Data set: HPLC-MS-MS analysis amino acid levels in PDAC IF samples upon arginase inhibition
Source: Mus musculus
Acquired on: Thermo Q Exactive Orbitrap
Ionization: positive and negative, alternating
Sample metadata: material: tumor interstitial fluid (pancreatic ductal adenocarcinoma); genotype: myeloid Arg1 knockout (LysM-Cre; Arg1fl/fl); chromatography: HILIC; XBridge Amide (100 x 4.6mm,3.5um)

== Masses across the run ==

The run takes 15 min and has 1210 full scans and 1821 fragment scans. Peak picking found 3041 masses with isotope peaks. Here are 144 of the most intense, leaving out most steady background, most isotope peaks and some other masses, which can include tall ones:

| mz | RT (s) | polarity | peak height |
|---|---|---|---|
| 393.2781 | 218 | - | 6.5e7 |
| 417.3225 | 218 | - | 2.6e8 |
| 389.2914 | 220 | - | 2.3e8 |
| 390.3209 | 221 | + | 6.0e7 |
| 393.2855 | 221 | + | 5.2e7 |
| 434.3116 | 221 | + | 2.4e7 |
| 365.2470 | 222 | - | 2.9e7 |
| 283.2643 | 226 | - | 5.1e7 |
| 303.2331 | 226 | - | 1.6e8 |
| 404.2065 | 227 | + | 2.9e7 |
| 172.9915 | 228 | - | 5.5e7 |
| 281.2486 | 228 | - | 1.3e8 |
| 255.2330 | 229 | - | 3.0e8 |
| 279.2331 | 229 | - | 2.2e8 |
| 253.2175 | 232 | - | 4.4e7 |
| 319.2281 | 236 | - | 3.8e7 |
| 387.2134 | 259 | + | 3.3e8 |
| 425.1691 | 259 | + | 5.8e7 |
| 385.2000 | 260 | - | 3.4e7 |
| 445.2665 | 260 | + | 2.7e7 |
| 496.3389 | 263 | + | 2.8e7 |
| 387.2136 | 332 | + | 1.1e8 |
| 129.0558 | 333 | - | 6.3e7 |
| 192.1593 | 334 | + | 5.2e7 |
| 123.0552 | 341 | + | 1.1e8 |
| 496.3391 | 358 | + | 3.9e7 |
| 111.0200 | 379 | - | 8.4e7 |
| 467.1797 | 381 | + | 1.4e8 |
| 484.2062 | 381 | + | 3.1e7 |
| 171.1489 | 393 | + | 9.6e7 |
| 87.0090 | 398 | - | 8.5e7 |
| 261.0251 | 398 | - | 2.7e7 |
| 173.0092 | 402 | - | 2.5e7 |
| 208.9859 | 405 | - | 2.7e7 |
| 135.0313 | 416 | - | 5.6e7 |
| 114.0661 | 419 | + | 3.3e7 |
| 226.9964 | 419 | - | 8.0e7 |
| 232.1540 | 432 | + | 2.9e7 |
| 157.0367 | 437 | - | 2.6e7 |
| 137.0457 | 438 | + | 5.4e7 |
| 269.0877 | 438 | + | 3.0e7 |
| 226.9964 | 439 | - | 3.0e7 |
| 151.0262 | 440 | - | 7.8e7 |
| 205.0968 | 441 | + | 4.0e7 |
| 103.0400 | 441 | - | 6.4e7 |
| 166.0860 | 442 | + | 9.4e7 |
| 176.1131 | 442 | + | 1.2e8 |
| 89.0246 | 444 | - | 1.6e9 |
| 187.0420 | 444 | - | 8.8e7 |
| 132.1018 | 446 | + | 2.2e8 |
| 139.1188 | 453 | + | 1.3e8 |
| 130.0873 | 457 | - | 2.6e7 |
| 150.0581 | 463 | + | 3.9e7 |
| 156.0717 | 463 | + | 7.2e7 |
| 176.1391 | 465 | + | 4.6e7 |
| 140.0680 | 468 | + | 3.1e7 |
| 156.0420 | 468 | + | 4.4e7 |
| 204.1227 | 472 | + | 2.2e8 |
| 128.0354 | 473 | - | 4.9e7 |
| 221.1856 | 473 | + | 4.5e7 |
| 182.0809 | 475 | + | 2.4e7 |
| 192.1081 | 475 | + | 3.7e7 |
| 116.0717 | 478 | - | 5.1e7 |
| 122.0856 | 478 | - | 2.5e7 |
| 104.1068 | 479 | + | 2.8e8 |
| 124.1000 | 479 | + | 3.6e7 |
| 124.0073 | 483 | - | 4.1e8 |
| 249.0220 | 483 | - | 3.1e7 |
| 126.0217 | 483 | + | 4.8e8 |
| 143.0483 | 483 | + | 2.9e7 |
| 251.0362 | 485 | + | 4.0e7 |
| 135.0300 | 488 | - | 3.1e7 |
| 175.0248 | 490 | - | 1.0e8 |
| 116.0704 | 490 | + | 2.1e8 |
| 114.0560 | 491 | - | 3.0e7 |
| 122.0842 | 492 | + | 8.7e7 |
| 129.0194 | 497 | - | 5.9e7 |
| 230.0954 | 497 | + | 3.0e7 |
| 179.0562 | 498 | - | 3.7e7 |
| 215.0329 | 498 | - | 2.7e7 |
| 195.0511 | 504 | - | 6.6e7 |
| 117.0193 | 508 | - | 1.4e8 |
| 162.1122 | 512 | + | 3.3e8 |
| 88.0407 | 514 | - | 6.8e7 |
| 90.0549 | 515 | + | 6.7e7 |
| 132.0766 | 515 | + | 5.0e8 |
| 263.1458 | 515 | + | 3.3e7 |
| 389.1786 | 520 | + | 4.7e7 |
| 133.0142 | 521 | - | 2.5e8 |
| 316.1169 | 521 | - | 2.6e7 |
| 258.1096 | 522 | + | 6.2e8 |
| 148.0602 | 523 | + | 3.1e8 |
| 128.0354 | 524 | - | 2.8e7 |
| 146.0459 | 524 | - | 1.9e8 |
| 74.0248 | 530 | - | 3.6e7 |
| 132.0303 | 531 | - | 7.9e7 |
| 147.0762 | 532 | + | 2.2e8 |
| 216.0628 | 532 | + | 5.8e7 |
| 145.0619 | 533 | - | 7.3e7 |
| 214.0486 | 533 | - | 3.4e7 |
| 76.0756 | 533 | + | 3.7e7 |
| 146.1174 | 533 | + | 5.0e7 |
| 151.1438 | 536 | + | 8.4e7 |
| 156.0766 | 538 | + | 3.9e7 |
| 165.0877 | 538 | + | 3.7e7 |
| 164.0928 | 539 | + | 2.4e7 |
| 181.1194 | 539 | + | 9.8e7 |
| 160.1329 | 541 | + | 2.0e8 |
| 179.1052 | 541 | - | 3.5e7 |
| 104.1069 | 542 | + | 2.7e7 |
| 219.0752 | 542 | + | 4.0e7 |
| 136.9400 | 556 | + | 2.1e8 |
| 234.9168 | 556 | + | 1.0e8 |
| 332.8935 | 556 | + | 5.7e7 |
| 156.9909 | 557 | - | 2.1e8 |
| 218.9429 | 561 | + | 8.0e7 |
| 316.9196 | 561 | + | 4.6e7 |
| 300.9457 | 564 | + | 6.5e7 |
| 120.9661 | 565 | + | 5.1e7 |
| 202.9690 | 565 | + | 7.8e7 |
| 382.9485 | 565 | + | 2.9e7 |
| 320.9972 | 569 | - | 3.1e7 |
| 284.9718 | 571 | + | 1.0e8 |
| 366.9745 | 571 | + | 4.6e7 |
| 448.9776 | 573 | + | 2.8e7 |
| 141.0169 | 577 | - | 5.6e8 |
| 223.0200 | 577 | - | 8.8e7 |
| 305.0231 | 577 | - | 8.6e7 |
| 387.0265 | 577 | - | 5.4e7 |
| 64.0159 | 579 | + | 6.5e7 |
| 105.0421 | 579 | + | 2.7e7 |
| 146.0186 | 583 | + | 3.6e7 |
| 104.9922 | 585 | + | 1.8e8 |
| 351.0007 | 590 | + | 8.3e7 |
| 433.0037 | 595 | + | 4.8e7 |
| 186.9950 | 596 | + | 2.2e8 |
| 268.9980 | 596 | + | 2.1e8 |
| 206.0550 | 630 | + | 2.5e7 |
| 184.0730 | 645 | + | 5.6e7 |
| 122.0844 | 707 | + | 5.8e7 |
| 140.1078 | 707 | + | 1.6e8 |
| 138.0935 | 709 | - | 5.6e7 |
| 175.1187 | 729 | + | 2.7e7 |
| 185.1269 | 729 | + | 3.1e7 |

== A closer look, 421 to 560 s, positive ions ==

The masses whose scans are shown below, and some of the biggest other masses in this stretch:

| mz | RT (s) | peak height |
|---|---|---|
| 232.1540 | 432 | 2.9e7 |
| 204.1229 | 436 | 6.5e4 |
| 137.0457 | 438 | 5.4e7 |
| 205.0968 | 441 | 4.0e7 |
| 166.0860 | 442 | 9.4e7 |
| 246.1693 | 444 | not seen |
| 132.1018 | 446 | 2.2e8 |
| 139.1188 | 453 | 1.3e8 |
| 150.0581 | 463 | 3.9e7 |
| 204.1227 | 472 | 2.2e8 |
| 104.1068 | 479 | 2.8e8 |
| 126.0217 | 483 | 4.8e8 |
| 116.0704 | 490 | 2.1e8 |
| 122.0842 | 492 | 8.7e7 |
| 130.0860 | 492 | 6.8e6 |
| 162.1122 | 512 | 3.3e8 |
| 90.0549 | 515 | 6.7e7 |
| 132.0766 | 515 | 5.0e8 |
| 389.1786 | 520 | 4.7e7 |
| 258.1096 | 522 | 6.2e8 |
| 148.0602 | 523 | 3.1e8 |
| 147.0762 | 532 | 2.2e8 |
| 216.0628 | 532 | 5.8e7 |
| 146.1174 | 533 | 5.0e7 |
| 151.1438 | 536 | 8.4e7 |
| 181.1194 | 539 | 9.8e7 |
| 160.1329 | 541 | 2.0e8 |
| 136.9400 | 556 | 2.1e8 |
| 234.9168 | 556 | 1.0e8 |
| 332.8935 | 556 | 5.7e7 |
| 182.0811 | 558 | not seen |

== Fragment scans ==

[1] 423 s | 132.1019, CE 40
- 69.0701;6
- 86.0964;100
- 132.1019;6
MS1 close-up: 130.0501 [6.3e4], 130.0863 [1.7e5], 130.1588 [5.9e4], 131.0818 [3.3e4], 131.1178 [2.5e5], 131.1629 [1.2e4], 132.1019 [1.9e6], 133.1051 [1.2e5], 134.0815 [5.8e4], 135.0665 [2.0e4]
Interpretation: Composition C6H14NO2+; not identified further. Confidence 1.00. Class: Carboxylic acids and derivatives.
Annotated peaks:
  69.0701: C5H9+ (loss of CH5NO2)
  86.0964: C5H12N+ (loss of CH2O2)
  132.1019: C6H14NO2+ precursor

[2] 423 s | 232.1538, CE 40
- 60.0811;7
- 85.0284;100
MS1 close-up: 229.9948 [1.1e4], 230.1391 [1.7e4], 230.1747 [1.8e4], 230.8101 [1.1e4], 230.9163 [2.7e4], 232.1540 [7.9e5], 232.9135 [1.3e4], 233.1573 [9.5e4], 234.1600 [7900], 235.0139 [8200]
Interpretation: [M]+ of CAR 4:0, C11H22NO4; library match, given at the level the spectrum supports. The spectrum gives chain length, not branching or attachment site.
Annotated peaks:
  60.0811: C3H10N+
  85.0284: C4H5O2+

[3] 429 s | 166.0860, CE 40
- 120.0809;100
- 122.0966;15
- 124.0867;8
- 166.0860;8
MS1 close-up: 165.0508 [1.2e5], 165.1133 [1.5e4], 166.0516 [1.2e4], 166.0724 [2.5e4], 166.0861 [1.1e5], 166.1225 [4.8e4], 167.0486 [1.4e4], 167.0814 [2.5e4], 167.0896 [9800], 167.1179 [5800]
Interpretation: C9H12NO2+; most likely C9H11NO2 as [M+H]+. No structure assigned. Confidence 0.96.
Annotated peaks:
  120.0809: C8H10N+ (loss of CH2O2)
  122.0966: C8H12N+ (loss of CO2)
  166.0860: C9H12NO2+ precursor
Chance of each structure for C9H11NO2 [M+H]+:
  Phenylalanine, NC(Cc1ccccc1)C(=O)O: 0.30
  something else: 0.70

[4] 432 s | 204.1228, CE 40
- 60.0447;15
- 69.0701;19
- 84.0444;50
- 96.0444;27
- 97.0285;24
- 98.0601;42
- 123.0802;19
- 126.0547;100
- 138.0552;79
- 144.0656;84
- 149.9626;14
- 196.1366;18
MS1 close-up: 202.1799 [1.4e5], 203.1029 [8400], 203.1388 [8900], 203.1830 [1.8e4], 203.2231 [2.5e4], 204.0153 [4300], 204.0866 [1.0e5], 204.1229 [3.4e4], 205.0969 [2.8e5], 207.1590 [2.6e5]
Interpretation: Composition C9H18NO4+; not identified further. Confidence 0.99.
Annotated peaks:
  60.0447: C2H6NO+
  69.0701: C5H9+
  84.0444: C4H6NO+
  96.0444: C5H6NO+
  97.0285: C5H5O2+
  98.0601: C5H8NO+
  123.0802: C8H11O+
  126.0547: C6H8NO2+
  138.0552: C7H8NO2+
  144.0656: C6H10NO3+ (loss of C3H8O)
Chance of each structure for C9H19NO5 [M+H-H2O]+:
  6-(hydroxymethyl)-3-(propan-2-ylamino)oxane-2,4,5-triol, CC(C)NC1C(O)OC(CO)C(O)C1O: 0.07
  3-amino-6-(hydroxymethyl)-4-propan-2-yloxyoxane-2,5-diol, CC(C)OC1C(N)C(O)OC(CO)C1O: 0.04
  something else: 0.89

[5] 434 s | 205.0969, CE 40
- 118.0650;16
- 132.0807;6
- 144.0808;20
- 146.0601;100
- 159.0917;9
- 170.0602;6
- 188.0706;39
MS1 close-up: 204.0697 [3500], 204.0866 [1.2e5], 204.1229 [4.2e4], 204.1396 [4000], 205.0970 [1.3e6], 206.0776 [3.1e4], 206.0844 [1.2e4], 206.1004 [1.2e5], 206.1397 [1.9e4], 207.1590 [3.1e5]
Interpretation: [M+H]+ of Tryptophan (C11H12N2O2); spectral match. NC(Cc1c[nH]c2ccccc12)C(=O)O. Belongs to Organoheterocyclic compounds / Indoles and derivatives.
Annotated peaks:
  118.0650: C8H8N+ (loss of C3H5NO2)
  132.0807: C9H10N+ (loss of C2H3NO2)
  144.0808: C10H10N+ (loss of CH3NO2)
  146.0601: C9H8NO+ (loss of C2H5NO)
  159.0917: C10H11N2+ tryptophan immonium
  170.0602: C11H8NO+ (loss of H2O + NH3)
  188.0706: C11H10NO2+ (loss of NH3)

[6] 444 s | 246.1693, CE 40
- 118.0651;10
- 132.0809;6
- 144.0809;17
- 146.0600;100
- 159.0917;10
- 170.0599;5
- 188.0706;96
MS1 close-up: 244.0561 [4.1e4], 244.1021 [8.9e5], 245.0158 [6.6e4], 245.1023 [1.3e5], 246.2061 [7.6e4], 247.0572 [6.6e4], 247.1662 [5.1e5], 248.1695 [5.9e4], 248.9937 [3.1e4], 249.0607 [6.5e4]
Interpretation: Composition C12H24NO4+; not identified further. A better scan would help confirm this. Much of the strong signal is not assigned to this ion.

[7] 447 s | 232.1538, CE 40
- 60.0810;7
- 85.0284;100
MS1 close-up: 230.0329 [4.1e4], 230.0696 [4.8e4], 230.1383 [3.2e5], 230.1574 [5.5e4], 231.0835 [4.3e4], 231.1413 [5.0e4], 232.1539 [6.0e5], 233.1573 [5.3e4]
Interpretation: Composition C11H22NO4+; not identified further. Confidence 1.00.
Annotated peaks:
  60.0810: C3H10N+
  85.0284: C4H5O2+

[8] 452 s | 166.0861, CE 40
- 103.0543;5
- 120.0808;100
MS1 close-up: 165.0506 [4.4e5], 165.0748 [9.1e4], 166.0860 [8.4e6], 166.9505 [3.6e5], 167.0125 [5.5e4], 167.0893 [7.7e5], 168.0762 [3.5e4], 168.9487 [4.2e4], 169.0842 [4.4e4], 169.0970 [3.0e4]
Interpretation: Level 2: Phenylalanine | C9H11NO2 | [M+H]+ | NC(Cc1ccccc1)C(=O)O. (Organic acids and derivatives / Carboxylic acids and derivatives).
Annotated peaks:
  103.0543: C8H7+ (loss of CH5NO2)
  120.0808: C8H10N+ (loss of CH2O2)

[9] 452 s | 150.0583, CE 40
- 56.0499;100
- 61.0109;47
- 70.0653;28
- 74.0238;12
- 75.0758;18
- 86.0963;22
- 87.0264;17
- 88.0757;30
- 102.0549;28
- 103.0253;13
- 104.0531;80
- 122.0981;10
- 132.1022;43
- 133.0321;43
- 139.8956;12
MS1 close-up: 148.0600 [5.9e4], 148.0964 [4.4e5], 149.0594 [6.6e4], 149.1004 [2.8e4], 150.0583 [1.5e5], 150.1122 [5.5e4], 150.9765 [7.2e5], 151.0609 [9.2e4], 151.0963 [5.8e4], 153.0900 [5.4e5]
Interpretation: C5H11NO2S, [M+H]+: Methionine or an isomer (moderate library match). CSCCC(N)C(=O)O.
Annotated peaks:
  56.0499: C3H6N+ (loss of C2H6O2S)
  61.0109: C2H5S+ (loss of C3H7NO2)
  74.0238: C2H4NO2+ (loss of C3H8S)
  87.0264: C4H7S+ (loss of CH5NO2)
  102.0549: C4H8NO2+ (loss of CH4S)
  104.0531: C4H10NS+ (loss of CH2O2)
  133.0321: C5H9O2S+ (loss of NH3)

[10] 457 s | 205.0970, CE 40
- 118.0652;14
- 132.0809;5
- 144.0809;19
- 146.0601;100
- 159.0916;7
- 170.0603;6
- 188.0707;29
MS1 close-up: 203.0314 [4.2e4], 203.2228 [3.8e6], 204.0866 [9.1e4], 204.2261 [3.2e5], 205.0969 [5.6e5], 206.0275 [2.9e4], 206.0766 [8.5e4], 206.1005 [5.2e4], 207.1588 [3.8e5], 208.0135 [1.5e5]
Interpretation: Neutral formula C11H12N2O2 ([M+H]+); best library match Tryptophan, SMILES NC(Cc1c[nH]c2ccccc12)C(=O)O. Stereochemistry is not determined.
Annotated peaks:
  118.0652: C8H8N+ (loss of C3H5NO2)
  132.0809: C9H10N+ (loss of C2H3NO2)
  144.0809: C10H10N+ (loss of CH3NO2)
  146.0601: C9H8NO+ (loss of C2H5NO)
  159.0916: C10H11N2+ tryptophan immonium
  170.0603: C11H8NO+ (loss of H2O + NH3)
  188.0707: C11H10NO2+ (loss of NH3)

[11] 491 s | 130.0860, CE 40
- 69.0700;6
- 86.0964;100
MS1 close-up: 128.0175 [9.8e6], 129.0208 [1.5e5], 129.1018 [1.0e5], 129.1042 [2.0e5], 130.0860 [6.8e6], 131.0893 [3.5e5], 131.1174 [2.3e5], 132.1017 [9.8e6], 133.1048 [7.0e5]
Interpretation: Composition C6H12NO2+; not identified further. Confidence 1.00.
Annotated peaks:
  69.0700: C5H9+ (loss of CH3NO2)
  86.0964: C5H12N+ (loss of CO2)

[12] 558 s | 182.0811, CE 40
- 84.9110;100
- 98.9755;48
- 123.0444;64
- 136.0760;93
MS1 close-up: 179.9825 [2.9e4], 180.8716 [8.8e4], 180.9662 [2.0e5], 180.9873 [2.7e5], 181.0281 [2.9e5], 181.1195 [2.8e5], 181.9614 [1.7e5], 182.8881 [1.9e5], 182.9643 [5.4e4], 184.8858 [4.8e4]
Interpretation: C9H12NO3+; most likely C9H11NO3 as [M+H]+. No structure assigned. Confidence 0.97.
Annotated peaks:
  123.0444: C7H7O2+ (loss of C2H5NO)
  136.0760: C8H10NO+ (loss of CH2O2)
Chance of each structure for C9H11NO3 [M+H]+:
  o-Tyrosine, NC(Cc1ccccc1O)C(=O)O: 0.47
  Adrenalone, CNCC(=O)c1ccc(O)c(O)c1: 0.17
  3-Hydroxyphenylalanine, NC(Cc1cccc(O)c1)C(=O)O: 0.06
  something else: 0.30

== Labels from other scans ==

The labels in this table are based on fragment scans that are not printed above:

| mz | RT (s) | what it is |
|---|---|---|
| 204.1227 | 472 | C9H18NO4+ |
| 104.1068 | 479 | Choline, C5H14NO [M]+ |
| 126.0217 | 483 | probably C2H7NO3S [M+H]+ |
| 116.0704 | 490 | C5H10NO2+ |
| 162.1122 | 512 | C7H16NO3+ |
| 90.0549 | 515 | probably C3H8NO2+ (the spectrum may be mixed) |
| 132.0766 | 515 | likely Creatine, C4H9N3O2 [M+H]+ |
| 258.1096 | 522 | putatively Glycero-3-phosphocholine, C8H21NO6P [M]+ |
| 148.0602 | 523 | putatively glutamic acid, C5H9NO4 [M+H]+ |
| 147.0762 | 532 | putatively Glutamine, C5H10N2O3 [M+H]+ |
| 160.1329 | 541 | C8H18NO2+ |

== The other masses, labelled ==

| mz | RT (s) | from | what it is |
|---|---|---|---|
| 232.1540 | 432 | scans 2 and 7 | putatively CAR 4:0, C11H22NO4 [M]+ |
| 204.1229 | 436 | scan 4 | C9H18NO4+ |
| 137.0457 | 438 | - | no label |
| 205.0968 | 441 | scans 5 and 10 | putatively Tryptophan, C11H12N2O2 [M+H]+ |
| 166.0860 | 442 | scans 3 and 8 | putatively Phenylalanine, C9H11NO2 [M+H]+ |
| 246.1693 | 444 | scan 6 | probably C12H24NO4+ (the spectrum may be mixed) (not in the survey scan, so doubtful) |
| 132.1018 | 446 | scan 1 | C6H14NO2+ |
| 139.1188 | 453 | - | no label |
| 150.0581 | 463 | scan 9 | tentatively Methionine or an isomer, C5H11NO2S [M+H]+ |
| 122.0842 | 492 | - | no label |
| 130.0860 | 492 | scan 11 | C6H12NO2+ |
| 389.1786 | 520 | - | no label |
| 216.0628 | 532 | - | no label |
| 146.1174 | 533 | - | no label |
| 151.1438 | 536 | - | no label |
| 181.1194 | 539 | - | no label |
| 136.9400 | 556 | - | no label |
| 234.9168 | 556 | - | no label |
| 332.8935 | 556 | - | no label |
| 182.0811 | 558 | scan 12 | probably C9H11NO3 [M+H]+ (not in the survey scan, so doubtful) |